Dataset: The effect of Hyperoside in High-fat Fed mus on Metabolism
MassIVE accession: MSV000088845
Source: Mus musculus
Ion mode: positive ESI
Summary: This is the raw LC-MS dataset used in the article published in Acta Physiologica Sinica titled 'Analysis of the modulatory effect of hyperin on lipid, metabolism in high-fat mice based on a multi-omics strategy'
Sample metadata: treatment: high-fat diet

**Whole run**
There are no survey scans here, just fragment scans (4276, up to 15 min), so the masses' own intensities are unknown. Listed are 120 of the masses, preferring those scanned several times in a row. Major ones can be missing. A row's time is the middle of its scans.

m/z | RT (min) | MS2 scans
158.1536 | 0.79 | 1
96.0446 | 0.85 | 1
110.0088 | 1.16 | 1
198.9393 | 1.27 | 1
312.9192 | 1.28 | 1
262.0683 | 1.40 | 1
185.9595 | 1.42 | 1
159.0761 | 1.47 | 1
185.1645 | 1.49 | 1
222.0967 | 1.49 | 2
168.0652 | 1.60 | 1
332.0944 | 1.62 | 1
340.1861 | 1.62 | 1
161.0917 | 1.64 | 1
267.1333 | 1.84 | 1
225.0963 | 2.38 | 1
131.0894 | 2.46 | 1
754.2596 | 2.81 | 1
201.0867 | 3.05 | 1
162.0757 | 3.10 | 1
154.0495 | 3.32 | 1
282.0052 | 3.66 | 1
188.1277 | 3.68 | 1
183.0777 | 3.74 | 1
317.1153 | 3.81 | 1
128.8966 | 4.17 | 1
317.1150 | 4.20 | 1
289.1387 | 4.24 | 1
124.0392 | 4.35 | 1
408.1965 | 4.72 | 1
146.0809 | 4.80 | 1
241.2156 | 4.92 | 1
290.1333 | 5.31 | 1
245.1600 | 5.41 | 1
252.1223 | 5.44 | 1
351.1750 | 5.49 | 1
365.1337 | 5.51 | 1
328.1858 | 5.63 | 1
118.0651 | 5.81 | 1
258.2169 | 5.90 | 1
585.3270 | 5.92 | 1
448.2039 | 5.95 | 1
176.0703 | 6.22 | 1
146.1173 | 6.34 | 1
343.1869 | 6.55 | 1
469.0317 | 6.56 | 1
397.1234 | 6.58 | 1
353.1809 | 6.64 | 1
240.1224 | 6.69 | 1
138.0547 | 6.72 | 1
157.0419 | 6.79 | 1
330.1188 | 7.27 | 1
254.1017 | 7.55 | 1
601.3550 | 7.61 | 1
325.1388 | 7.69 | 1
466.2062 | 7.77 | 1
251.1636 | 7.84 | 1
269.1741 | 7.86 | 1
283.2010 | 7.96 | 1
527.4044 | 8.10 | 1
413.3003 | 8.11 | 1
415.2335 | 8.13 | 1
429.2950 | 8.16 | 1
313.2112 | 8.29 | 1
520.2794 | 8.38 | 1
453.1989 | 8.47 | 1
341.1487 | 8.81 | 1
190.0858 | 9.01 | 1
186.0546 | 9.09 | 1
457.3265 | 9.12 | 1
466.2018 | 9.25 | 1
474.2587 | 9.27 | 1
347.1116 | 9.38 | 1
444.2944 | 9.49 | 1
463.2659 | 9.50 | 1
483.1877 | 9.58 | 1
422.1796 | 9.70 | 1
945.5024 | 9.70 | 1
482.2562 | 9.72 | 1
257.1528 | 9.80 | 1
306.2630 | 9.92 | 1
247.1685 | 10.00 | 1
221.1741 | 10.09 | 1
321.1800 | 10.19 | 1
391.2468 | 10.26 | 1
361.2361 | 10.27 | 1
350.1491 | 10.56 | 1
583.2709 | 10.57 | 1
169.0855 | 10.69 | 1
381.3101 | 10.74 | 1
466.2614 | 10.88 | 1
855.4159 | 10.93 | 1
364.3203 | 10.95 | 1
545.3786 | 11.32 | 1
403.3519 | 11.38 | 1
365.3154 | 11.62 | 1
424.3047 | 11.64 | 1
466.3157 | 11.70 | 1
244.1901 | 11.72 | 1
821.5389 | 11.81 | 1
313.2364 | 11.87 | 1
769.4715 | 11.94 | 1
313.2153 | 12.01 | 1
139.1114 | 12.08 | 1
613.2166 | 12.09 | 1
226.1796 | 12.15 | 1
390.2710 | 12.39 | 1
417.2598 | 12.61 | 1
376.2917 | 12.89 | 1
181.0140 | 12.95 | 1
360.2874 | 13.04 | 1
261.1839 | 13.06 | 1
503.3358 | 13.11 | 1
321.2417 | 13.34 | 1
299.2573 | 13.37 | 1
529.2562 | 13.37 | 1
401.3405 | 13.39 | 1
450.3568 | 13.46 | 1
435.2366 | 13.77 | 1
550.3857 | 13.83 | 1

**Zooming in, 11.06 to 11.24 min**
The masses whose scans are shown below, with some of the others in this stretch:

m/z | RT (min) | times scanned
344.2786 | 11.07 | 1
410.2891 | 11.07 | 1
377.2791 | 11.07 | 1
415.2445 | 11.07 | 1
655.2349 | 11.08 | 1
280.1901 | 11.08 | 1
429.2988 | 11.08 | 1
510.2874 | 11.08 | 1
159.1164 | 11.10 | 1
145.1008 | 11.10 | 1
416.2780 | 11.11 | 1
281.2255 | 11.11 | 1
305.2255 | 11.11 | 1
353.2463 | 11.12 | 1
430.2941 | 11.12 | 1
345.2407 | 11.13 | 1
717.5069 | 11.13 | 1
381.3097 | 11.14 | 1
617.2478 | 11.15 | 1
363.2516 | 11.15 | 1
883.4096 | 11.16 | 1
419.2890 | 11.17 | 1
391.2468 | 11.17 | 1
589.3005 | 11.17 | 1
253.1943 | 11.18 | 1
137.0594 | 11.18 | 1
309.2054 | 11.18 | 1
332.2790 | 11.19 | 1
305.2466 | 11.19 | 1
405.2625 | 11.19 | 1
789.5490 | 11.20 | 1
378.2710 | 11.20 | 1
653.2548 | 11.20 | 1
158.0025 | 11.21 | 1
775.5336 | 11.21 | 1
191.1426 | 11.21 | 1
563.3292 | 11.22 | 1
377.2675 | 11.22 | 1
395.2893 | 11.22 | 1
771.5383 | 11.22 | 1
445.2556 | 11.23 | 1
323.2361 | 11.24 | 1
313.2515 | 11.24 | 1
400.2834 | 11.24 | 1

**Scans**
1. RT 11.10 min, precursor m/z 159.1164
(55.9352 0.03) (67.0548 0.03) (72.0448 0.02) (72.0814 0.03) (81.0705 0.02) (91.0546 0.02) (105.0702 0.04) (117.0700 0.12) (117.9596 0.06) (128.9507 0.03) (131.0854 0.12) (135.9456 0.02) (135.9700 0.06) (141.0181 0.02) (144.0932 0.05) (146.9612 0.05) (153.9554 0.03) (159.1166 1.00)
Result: Ion formula C12H15+; adduct and structure open. May be an in-source fragment. Estimated probability 0.96.
Annotated peaks:
67.0548 C5H7+ loss of C7H8
81.0705 C6H9+ loss of C6H6
91.0546 C7H7+ loss of C5H8
105.0702 C8H9+ loss of C4H6
117.0700 C9H9+ loss of C3H6
131.0854 C10H11+ loss of C2H4
144.0932 C11H12+•
159.1166 C12H15+ precursor

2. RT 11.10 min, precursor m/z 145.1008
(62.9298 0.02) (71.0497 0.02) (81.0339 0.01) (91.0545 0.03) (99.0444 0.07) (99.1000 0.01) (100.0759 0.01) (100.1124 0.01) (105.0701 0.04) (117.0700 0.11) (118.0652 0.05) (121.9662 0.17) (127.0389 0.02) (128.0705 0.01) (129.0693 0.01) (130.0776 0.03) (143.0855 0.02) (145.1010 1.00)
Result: Ion formula probably C11H13+. May be an in-source fragment.

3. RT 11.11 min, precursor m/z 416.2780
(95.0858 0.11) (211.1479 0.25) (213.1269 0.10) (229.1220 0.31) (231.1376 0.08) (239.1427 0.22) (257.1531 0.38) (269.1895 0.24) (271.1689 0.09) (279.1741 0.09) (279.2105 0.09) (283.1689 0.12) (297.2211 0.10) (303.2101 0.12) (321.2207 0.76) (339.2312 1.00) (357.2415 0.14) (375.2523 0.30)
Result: Formula candidates: C25H38NO4+ 0.82. The first would be C25H37NO4 as [M+H]+. Under C25H38NO4+: assigned ions: 375.2523 C23H35O4+, 357.2415 C23H33O3+, 339.2312 C23H31O2+, 321.2207 C23H29O+, 303.2101 C23H27+, 297.2211 C21H29O+, 283.1689 C19H23O2+, 279.2105 C21H27+, 271.1689 C18H23O2+, 269.1895 C19H25O+, 257.1531 C17H21O2+, 239.1427 C17H19O+, 231.1376 C15H19O2+, 229.1220 C15H17O2+, 213.1269 C15H17O+, 211.1479 C16H19+, 95.0858 C7H11+.

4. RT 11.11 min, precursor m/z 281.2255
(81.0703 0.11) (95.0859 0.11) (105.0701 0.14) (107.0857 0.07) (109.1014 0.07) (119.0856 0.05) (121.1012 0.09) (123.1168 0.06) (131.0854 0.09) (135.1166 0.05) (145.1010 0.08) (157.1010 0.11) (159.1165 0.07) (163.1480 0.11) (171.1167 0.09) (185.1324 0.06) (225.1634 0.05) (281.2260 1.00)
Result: Ion formula C21H29+; adduct and structure open. Estimated probability 0.92.
Annotated peaks:
81.0703 C6H9+
95.0859 C7H11+ loss of C14H18
105.0701 C8H9+ loss of C13H20
107.0857 C8H11+ loss of C13H18
109.1014 C8H13+ loss of C13H16
119.0856 C9H11+ loss of C12H18
121.1012 C9H13+ loss of C12H16
123.1168 C9H15+ loss of C12H14
131.0854 C10H11+ loss of C11H18
135.1166 C10H15+ loss of C11H14
145.1010 C11H13+ loss of C10H16
157.1010 C12H13+ loss of C9H16
159.1165 C12H15+ loss of C9H14
163.1480 C12H19+ loss of C9H10
171.1167 C13H15+ loss of C8H14
185.1324 C14H17+ loss of C7H12
225.1634 C17H21+ loss of C4H8
281.2260 C21H29+ precursor

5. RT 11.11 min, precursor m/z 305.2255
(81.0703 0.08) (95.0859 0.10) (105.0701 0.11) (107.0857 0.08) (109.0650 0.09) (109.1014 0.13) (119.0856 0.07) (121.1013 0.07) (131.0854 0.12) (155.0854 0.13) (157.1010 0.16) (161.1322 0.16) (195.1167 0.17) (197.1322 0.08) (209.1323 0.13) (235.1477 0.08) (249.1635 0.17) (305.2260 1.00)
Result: Ion formula probably C23H29+. Estimated probability 0.53.
Annotated peaks:
81.0703 C6H9+
95.0859 C7H11+
105.0701 C8H9+
107.0857 C8H11+ loss of C15H18
109.1014 C8H13+ loss of C15H16
119.0856 C9H11+ loss of C14H18
121.1013 C9H13+ loss of C14H16
131.0854 C10H11+ loss of C13H18
155.0854 C12H11+ loss of C11H18
157.1010 C12H13+ loss of C11H16
161.1322 C12H17+ loss of C11H12
195.1167 C15H15+ loss of C8H14
197.1322 C15H17+ loss of C8H12
209.1323 C16H17+ loss of C7H12
235.1477 C18H19+ loss of C5H10
249.1635 C19H21+ loss of C4H8
305.2260 C23H29+ precursor

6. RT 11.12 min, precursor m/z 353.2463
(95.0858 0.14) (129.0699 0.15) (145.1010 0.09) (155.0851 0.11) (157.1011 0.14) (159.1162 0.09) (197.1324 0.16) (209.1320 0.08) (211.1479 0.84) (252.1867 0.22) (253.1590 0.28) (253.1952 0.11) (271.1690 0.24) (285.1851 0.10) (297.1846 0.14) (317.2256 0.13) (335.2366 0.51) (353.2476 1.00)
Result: Ion formula C24H33O2+; adduct and structure open. Estimated probability 1.00. Class: Steroids and steroid derivatives.
Annotated peaks:
95.0858 C7H11+
129.0699 C10H9+
145.1010 C11H13+
155.0851 C12H11+ loss of C12H22O2
157.1011 C12H13+ loss of C12H20O2
159.1162 C12H15+ loss of C12H18O2
197.1324 C15H17+ loss of C9H16O2
209.1320 C16H17+ loss of C8H16O2
211.1479 C16H19+ loss of C8H14O2
252.1867 C19H24+•
253.1590 C18H21O+ loss of C6H12O
253.1952 C19H25+ loss of C5H8O2
271.1690 C18H23O2+ loss of C6H10
285.1851 C19H25O2+ loss of C5H8
297.1846 C20H25O2+ loss of C4H8
317.2256 C24H29+ loss of 2 H2O
335.2366 C24H31O+ loss of H2O
353.2476 C24H33O2+ precursor

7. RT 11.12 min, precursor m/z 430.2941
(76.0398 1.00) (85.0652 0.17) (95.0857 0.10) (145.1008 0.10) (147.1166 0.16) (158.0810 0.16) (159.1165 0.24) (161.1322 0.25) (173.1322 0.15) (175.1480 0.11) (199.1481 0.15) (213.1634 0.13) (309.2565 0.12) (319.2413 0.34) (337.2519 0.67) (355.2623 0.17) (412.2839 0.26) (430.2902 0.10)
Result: Likely glycohyocholic acid, CC(CCC(=O)NCC(=O)O)C1CCC2C3C(O)C(O)C4CC(O)CCC4(C)C3CCC12C (C26H43NO6, [M+H-2H2O]+). Estimated probability 0.87.
Annotated peaks:
76.0398 C2H6NO2+
85.0652 C5H9O+
95.0857 C7H11+
145.1008 C11H13+
147.1166 C11H15+
158.0810 C7H12NO3+
159.1165 C12H15+
161.1322 C12H17+
173.1322 C13H17+
175.1480 C13H19+
199.1481 C15H19+
213.1634 C16H21+
319.2413 C24H31+
337.2519 C24H33O+ loss of C2H7NO3
355.2623 C24H35O2+ loss of C2H5NO2
412.2839 C26H38NO3+ loss of H2O
430.2902 C26H40NO4+ precursor
Structure candidates for C26H43NO6 [M+H-2H2O]+, most likely first:
glycohyocholic acid, CC(CCC(=O)NCC(=O)O)C1CCC2C3C(O)C(O)C4CC(O)CCC4(C)C3CCC12C (87%)
not listed (13%)

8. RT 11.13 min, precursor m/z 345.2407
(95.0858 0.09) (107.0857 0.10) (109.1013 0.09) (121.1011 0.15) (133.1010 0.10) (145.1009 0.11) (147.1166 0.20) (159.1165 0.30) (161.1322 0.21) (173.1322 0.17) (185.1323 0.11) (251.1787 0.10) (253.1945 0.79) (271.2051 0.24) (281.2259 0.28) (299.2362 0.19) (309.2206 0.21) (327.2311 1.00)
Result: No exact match. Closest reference: androstanedione, CC12CCC3C(CCC4CC(=O)CCC43C)C1CCC2=O ([M+H]+ 289.2162), shifted by +56.0262 (+C3H4O). (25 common, 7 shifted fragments) Likely C22H32O3, observed as [M+H]+. The scaffold is a hypothesis.
Annotated peaks:
95.0858 C7H11+
107.0857 C8H11+
109.1013 C8H13+
121.1011 C9H13+
133.1010 C10H13+
145.1009 C11H13+
147.1166 C11H15+ loss of C11H18O3
159.1165 C12H15+ loss of C10H18O3
161.1322 C12H17+ loss of C10H16O3
173.1322 C13H17+ loss of C9H16O3
185.1323 C14H17+ loss of C8H16O3
253.1945 C19H25+ loss of C3H8O3
271.2051 C19H27O+ loss of C3H6O2
299.2362 C21H31O+ loss of CH2O2
309.2206 C22H29O+ loss of 2 H2O
327.2311 C22H31O2+ loss of H2O

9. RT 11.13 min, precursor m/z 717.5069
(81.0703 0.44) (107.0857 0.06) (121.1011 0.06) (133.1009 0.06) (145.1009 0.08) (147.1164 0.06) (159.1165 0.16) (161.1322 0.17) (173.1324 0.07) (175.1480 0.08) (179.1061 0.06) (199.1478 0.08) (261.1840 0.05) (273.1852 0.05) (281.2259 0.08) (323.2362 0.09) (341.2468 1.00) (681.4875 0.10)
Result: Mass differences fit 2 H2O to 681.4875. Formula candidates: C46H69O6+ 0.76. The first would be C46H68O6 as [M+H]+. Under C46H69O6+: assigned product ions: 681.4875 C46H65O4+, 341.2468 C23H33O2+, 323.2362 C23H31O+, 281.2259 C21H29+, 273.1852 C18H25O2+, 261.1840 C17H25O2+, 199.1478 C15H19+, 179.1061 C11H15O2+, 175.1480 C13H19+, 173.1324 C13H17+, 161.1322 C12H17+, 159.1165 C12H15+, 147.1164 C11H15+, 145.1009 C11H13+, 133.1009 C10H13+, 121.1011 C9H13+, 107.0857 C8H11+, 81.0703 C6H9+.

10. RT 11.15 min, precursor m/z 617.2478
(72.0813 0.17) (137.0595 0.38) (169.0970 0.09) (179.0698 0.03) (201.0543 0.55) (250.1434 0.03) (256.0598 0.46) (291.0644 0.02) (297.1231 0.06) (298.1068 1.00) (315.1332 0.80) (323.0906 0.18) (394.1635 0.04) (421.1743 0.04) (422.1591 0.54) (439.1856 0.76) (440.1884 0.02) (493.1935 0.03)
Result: C34H37N2O9+; most likely C34H36N2O9 as [M+H]+. No structure assigned. Estimated probability 0.81.
Annotated peaks:
72.0813 C4H10N+
137.0595 C8H9O2+
169.0970 C8H13N2O2+
201.0543 C12H9O3+
256.0598 C14H10NO4+
297.1231 C17H17N2O3+
298.1068 C17H16NO4+
315.1332 C17H19N2O4+
323.0906 C19H15O5+
422.1591 C24H24NO6+ loss of C10H13NO3
439.1856 C24H27N2O6+ loss of C10H10O3

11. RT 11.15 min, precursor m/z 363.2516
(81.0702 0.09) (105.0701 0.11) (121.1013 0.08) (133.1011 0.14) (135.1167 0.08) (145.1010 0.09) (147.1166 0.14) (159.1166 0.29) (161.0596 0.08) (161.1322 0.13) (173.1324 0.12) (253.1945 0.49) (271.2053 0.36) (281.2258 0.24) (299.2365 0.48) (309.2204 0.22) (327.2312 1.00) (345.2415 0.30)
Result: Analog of Nor-3k, 7a-COOH (CC(CC(=O)O)C1CCC2C3C(O)CC4CC(=O)CCC4(C)C3CCC12C); mass difference -14.0157, -CH2. (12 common, 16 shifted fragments) So [M+H]+ of C22H34O4. Treat the relationship as a lead only.
Annotated peaks:
81.0702 C6H9+
121.1013 C9H13+
133.1011 C10H13+
135.1167 C10H15+
145.1010 C11H13+
159.1166 C12H15+
173.1324 C13H17+ loss of C9H18O4
253.1945 C19H25+
271.2053 C19H27O+ loss of C3H8O3
281.2258 C21H29+
299.2365 C21H31O+ loss of CH2O2 + H2O
309.2204 C22H29O+ loss of 3 H2O
327.2312 C22H31O2+ loss of 2 H2O
345.2415 C22H33O3+ loss of H2O

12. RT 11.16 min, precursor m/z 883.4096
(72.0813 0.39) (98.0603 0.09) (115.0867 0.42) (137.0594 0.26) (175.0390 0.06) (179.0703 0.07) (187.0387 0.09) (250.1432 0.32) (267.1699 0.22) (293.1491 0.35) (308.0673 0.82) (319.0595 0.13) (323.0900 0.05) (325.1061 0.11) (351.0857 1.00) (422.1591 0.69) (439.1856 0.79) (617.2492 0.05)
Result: Ion formula probably C48H59N4O12+. Estimated probability 0.63.
Annotated peaks:
72.0813 C4H10N+
98.0603 C5H8NO+
115.0867 C5H11N2O+
137.0594 C8H9O2+
175.0390 C10H7O3+
179.0703 C10H11O3+
187.0387 C11H7O3+
250.1432 C14H20NO3+
267.1699 C14H23N2O3+
293.1491 C15H21N2O4+
308.0673 C16H10N3O4+
319.0595 C19H11O5+
325.1061 C19H17O5+
351.0857 C20H15O6+
422.1591 C24H24NO6+
439.1856 C24H27N2O6+
617.2492 C34H37N2O9+

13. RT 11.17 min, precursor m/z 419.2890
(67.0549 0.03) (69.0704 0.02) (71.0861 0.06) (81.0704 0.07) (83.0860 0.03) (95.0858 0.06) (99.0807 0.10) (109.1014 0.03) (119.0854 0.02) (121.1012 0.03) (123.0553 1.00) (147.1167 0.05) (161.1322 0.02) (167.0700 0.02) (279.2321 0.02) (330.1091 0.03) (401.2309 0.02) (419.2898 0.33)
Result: Formula candidates: C24H39N2O4+ 0.56. The first would be C24H38N2O4 as [M+H]+. Under C24H39N2O4+: assigned ions: 147.1167 C11H15+, 123.0553 C6H7N2O+, 99.0807 C6H11O+, 95.0858 C7H11+, 81.0704 C6H9+, 71.0861 C5H11+.

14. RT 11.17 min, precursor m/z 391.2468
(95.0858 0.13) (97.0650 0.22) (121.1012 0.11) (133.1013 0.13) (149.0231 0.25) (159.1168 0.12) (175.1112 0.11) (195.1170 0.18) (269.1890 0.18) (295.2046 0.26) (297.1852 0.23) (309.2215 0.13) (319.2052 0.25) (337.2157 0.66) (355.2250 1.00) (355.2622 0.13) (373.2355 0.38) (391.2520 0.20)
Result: C23H35O5+; most likely C23H34O5 as [M+H]+. No structure assigned. Estimated probability 0.82.
Annotated peaks:
95.0858 C7H11+
97.0650 C6H9O+
121.1012 C9H13+
133.1013 C10H13+
149.0231 C8H5O3+
159.1168 C12H15+
175.1112 C12H15O+
195.1170 C15H15+
269.1890 C19H25O+ loss of C4H10O4
297.1852 C20H25O2+
309.2215 C22H29O+
319.2052 C23H27O+
337.2157 C23H29O2+ loss of 3 H2O
391.2520 C23H35O5+ precursor
Structure candidates for C23H34O5 [M+H]+, most likely first:
CC(CC(=O)O)C1CCC2C3C(O)CC4=CC(=O)CCC4(C)C3CC(O)C12C (in silico) (10%)
CC(C)(O)C(=O)C1(O)CCC2C3CCC4=CC(=O)CCC4(C)C3C(O)CC21C (4%)
not listed (86%)

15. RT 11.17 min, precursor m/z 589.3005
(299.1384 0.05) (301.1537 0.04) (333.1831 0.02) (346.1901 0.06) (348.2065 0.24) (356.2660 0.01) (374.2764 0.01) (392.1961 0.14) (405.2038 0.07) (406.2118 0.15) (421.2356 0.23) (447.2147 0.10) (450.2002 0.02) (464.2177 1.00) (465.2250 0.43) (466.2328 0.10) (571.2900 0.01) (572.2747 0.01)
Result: C33H41N4O6+; most likely C33H40N4O6 as [M+H]+. No structure assigned. Estimated probability 0.86. Class: Tetrapyrroles and derivatives.
Annotated peaks:
299.1384 C17H19N2O3+
348.2065 C22H26N3O+
392.1961 C23H26N3O3+ loss of C10H15NO3
406.2118 C24H28N3O3+ loss of C9H13NO3
421.2356 C25H31N3O3+•
464.2177 C26H30N3O5+ loss of C7H11NO
465.2250 C26H31N3O5+•
466.2328 C26H32N3O5+ loss of C7H9NO
Structure candidates for C33H40N4O6 [M+H]+, most likely first:
CC=C1C(=CC2=NC(=Cc3[nH]c(CC4NC(=O)C(CC)=C4C)c(C)c3CCC(=O)O)C(CCC(=O)O)=C2C)NC(=O)C1C (in silico) (13%)
not listed (87%)

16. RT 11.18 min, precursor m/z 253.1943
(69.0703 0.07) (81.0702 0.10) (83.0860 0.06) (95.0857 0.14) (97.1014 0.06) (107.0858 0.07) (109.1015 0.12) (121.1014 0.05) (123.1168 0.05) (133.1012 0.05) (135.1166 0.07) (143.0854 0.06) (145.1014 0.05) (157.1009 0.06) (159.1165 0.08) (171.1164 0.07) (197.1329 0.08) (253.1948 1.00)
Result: Ion formula C19H25+; adduct and structure open. Estimated probability 0.92.
Annotated peaks:
69.0703 C5H9+ loss of C14H16
81.0702 C6H9+ loss of C13H16
83.0860 C6H11+ loss of C13H14
95.0857 C7H11+ loss of C12H14
97.1014 C7H13+ loss of C12H12
107.0858 C8H11+ loss of C11H14
109.1015 C8H13+ loss of C11H12
121.1014 C9H13+ loss of C10H12
123.1168 C9H15+ loss of C10H10
133.1012 C10H13+ loss of C9H12
135.1166 C10H15+ loss of C9H10
143.0854 C11H11+ loss of C8H14
145.1014 C11H13+ loss of C8H12
157.1009 C12H13+ loss of C7H12
159.1165 C12H15+ loss of C7H10
171.1164 C13H15+ loss of C6H10
197.1329 C15H17+ loss of C4H8
253.1948 C19H25+ precursor

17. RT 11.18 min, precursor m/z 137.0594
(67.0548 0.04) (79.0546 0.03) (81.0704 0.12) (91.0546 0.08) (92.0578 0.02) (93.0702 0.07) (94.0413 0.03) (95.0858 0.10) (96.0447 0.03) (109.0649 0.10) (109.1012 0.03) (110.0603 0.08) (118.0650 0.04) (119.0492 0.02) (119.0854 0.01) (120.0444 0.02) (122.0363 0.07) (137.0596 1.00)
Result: Ion formula C8H9O2+; adduct and structure open. May be an in-source fragment. Estimated probability 1.00.
Annotated peaks:
67.0548 C5H7+ loss of C3H2O2
79.0546 C6H7+ loss of C2H2O2
81.0704 C6H9+ loss of C2O2
91.0546 C7H7+ loss of CH2O2
93.0702 C7H9+ loss of CO2
94.0413 C6H6O+•
109.0649 C7H9O+ loss of CO
119.0492 C8H7O+ loss of H2O
122.0363 C7H6O2+•
137.0596 C8H9O2+ precursor

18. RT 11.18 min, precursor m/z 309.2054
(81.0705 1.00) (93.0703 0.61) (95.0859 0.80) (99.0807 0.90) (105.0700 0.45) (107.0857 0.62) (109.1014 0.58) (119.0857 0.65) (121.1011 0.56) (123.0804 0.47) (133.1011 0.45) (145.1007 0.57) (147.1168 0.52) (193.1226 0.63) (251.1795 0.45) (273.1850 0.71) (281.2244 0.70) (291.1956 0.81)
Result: Ion formula C18H29O4+; adduct and structure open. Estimated probability 0.96.
Annotated peaks:
81.0705 C6H9+
93.0703 C7H9+
95.0859 C7H11+
99.0807 C6H11O+
105.0700 C8H9+
107.0857 C8H11+
109.1014 C8H13+
119.0857 C9H11+ loss of C9H18O4
121.1011 C9H13+ loss of C9H16O4
123.0804 C8H11O+ loss of C10H18O3
133.1011 C10H13+ loss of C8H16O4
145.1007 C11H13+ loss of C7H16O4
147.1168 C11H15+ loss of C7H14O4
193.1226 C12H17O2+ loss of C6H12O2
273.1850 C18H25O2+ loss of 2 H2O
291.1956 C18H27O3+ loss of H2O

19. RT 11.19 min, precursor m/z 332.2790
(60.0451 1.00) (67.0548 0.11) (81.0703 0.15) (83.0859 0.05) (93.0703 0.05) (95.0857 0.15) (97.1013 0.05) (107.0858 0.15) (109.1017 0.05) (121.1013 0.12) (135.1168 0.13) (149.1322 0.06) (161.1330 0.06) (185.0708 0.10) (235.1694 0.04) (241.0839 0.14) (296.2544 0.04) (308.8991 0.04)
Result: C18H38NO4+; most likely C18H37NO4 as [M+H]+. No structure assigned. Estimated probability 0.87.
Annotated peaks:
60.0451 C2H6NO+
67.0548 C5H7+
81.0703 C6H9+
83.0859 C6H11+
93.0703 C7H9+
95.0857 C7H11+
97.1013 C7H13+
107.0858 C8H11+
109.1017 C8H13+
121.1013 C9H13+
135.1168 C10H15+
149.1322 C11H17+
161.1330 C12H17+
Structure candidates for C18H37NO4 [M+H]+, most likely first:
OCC(O)CCCCCCCCCCC1CCC(O)C(CO)N1 (14%)
not listed (86%)

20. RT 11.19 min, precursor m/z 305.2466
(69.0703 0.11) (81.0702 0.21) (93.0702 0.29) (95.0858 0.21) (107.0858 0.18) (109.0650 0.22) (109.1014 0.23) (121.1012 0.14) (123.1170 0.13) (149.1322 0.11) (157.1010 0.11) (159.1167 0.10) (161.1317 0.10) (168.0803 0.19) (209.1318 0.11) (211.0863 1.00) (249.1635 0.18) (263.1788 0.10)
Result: Ion formula C20H33O2+; adduct and structure open. Estimated probability 1.00.
Annotated peaks:
69.0703 C5H9+
81.0702 C6H9+
93.0702 C7H9+
95.0858 C7H11+
107.0858 C8H11+ loss of C12H22O2
109.0650 C7H9O+ loss of C13H24O
109.1014 C8H13+ loss of C12H20O2
121.1012 C9H13+ loss of C11H20O2
123.1170 C9H15+ loss of C11H18O2
149.1322 C11H17+ loss of C9H16O2
157.1010 C12H13+
159.1167 C12H15+ loss of C8H18O2
161.1317 C12H17+ loss of C8H16O2

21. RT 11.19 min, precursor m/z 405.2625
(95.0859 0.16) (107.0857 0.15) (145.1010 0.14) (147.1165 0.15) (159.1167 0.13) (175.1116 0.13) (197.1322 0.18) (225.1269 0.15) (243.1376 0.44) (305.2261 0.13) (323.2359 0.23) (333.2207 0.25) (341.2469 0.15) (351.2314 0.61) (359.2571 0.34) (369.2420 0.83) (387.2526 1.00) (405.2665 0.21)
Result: C24H37O5+; most likely C24H36O5 as [M+H]+. No structure assigned. Estimated probability 0.83. Class: Steroids and steroid derivatives.
Annotated peaks:
95.0859 C7H11+
107.0857 C8H11+
145.1010 C11H13+
147.1165 C11H15+
159.1167 C12H15+
175.1116 C12H15O+
197.1322 C15H17+
243.1376 C16H19O2+ loss of C8H18O3
305.2261 C23H29+
333.2207 C24H29O+
341.2469 C23H33O2+ loss of CH2O2 + H2O
351.2314 C24H31O2+ loss of 3 H2O
359.2571 C23H35O3+ loss of CH2O2
369.2420 C24H33O3+ loss of 2 H2O
387.2526 C24H35O4+ loss of H2O
405.2665 C24H37O5+ precursor
Structure candidates for C24H36O5 [M+H]+, most likely first:
12alpha-hydroxy-3,7-diketocholanic acid, CC(CCC(=O)O)C1CCC2C3C(=O)CC4CC(=O)CCC4(C)C3CC(O)C12C (15%)
3alpha,12alpha-Dihydroxy-6-oxo-5beta-chol-7-en-24-oic Acid, CC(CCC(=O)O)C1CCC2C3=CC(=O)C4CC(O)CCC4(C)C3CC(O)C21C (9%)
6,7-diketolithocholic acid, CC(CCC(=O)O)C1CCC2C3C(=O)C(=O)C4CC(O)CCC4(C)C3CCC12C (4%)
3alpha-Hydroxy-1,7-dioxo-5beta-cholan-24-oic Acid, CC(CCC(=O)O)C1CCC2C3C(=O)CC4CC(O)CC(=O)C4(C)C3CCC12C (4%)
2beta,3beta-Dihydroxy-6-oxo-5alpha-chol-7-en-24-oic acid, CC(CCC(=O)O)C1CCC2C3=CC(=O)C4CC(O)C(O)CC4(C)C3CCC21C (3%)
not listed (65%)

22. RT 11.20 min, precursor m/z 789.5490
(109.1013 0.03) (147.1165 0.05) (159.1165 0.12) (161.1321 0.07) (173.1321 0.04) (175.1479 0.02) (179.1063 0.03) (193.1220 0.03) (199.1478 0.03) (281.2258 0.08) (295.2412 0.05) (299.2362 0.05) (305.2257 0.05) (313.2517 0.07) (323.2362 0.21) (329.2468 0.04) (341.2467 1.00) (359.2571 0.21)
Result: Ion formula C46H77O10+; adduct and structure open. Estimated probability 0.96. Class: Steroids and steroid derivatives.
Annotated peaks:
147.1165 C11H15+
159.1165 C12H15+
161.1321 C12H17+
173.1321 C13H17+
281.2258 C21H29+
295.2412 C22H31+
299.2362 C21H31O+
305.2257 C23H29+
313.2517 C22H33O+
323.2362 C23H31O+
329.2468 C22H33O2+
341.2467 C23H33O2+
359.2571 C23H35O3+

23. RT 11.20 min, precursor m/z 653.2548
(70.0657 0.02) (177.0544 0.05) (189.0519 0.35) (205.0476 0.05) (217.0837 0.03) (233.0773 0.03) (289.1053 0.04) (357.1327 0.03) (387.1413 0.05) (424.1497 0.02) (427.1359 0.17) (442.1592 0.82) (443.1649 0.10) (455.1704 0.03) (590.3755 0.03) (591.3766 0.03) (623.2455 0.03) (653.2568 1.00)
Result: Ion formula probably C33H42NaO12+. Estimated probability 0.55.
Annotated peaks:
177.0544 C10H9O3+
189.0519 C9H10NaO3+
205.0476 C9H10NaO4+
289.1053 C14H18NaO5+
357.1327 C20H21O6+
387.1413 C19H24NaO7+
427.1359 C21H24NaO8+
442.1592 C22H27NaO8+•
455.1704 C25H27O8+ loss of C8H15NaO4
623.2455 C32H40NaO11+ loss of CH2O
653.2568 C33H42NaO12+ precursor

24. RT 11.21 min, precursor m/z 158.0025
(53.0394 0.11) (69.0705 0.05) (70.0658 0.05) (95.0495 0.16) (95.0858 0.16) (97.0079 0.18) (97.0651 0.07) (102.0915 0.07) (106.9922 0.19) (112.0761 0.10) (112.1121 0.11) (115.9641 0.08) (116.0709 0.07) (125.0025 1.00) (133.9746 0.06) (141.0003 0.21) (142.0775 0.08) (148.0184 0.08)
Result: No confident match or formula.

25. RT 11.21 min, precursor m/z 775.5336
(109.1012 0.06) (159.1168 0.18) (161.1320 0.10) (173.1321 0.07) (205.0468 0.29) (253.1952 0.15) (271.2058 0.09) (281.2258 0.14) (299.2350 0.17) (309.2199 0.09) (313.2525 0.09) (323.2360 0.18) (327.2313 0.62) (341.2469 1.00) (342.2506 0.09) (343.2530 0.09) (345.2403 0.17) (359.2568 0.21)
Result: Small ions: 173.1321 C13H17+, 161.1320 C12H17+, 159.1168 C12H15+, 109.1012 C8H13+.

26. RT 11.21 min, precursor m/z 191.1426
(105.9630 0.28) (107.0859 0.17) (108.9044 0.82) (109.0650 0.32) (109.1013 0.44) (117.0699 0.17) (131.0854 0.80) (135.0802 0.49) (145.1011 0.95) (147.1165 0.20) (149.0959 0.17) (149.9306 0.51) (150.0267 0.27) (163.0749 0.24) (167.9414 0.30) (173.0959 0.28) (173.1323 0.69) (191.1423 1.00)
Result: Ion formula C13H19O+; adduct and structure open. Estimated probability 0.97.
Annotated peaks:
107.0859 C8H11+ loss of C5H8O
109.0650 C7H9O+ loss of C6H10
109.1013 C8H13+ loss of C5H6O
117.0699 C9H9+ loss of C4H10O
131.0854 C10H11+ loss of C3H8O
135.0802 C9H11O+ loss of C4H8
145.1011 C11H13+ loss of C2H6O
147.1165 C11H15+ loss of C2H4O
149.0959 C10H13O+ loss of C3H6
173.1323 C13H17+ loss of H2O
191.1423 C13H19O+ precursor
Structure candidates for C13H18O [M+H]+, most likely first:
10-Isopropenyl-3,7-cyclodecadien-1-one, C=C(C)C1CC=CCCC=CCC1=O (22%)
1,4,4,7a-tetramethyl-1,4,5,7a-tetrahydro-2H-inden-2-one, CC1C(=O)C=C2C(C)(C)CC=CC21C (9%)
Megastigmatrienone, C=CC=CC1C(C)=CC(=O)CC1(C)C (8%)
not listed (61%)

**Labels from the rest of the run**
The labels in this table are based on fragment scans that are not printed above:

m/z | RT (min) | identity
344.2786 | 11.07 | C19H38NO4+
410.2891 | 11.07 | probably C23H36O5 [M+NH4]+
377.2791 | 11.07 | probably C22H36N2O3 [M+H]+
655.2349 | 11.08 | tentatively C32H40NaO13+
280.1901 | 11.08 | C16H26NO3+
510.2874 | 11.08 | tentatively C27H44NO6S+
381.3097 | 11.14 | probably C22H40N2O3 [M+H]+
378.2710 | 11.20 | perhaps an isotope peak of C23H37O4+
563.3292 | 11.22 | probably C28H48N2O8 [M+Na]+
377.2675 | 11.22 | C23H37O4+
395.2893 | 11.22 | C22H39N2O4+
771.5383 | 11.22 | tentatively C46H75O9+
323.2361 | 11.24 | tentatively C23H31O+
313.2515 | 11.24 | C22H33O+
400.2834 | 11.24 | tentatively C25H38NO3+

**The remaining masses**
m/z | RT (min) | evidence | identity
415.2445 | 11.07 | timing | probably [M+Na]+ of the molecule that gives 410.2891 (C23H36O5)
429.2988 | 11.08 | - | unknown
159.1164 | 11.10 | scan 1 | C12H15+
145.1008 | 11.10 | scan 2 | tentatively C11H13+
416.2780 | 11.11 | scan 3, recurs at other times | unknown (perhaps background, or a peak's tail)
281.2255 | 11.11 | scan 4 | C21H29+
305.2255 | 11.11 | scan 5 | tentatively C23H29+
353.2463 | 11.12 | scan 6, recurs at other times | C24H33O2+ (perhaps background, or a peak's tail)
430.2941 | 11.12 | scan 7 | likely glycohyocholic acid, C26H43NO6 [M+H-2H2O]+
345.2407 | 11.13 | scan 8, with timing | probably [M+H-H2O]+ of the molecule that gives 363.2516 (C22H34O4)
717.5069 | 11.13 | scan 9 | unknown
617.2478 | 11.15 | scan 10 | probably C34H36N2O9 [M+H]+
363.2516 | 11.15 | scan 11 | probably C22H34O4 [M+H]+
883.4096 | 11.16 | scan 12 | tentatively C48H59N4O12+
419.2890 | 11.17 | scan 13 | unknown
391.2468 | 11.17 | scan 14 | probably C23H34O5 [M+H]+
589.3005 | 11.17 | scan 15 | probably C33H40N4O6 [M+H]+
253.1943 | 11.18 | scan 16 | C19H25+
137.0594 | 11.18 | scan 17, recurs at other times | C8H9O2+ (perhaps background, or a peak's tail)
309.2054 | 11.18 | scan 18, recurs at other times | C18H29O4+ (perhaps background, or a peak's tail)
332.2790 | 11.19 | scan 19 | probably C18H37NO4 [M+H]+
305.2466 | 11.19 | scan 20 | C20H33O2+
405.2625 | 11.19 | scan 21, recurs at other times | probably C24H36O5 [M+H]+ (perhaps background, or a peak's tail)
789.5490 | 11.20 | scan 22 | C46H77O10+
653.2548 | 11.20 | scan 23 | tentatively C33H42NaO12+
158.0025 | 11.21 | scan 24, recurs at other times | unknown (perhaps background, or a peak's tail)
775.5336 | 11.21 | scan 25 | unknown
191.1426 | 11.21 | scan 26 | C13H19O+
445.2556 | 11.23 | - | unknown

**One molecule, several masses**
- At 11.07 min, 2 masses probably come from one molecule, C23H36O5: 410.2891 [M+NH4]+ and 415.2445 [M+Na]+.
- At 11.15 min, 2 masses probably come from one molecule, C22H34O4: 363.2516 [M+H]+ and 345.2407 [M+H-H2O]+.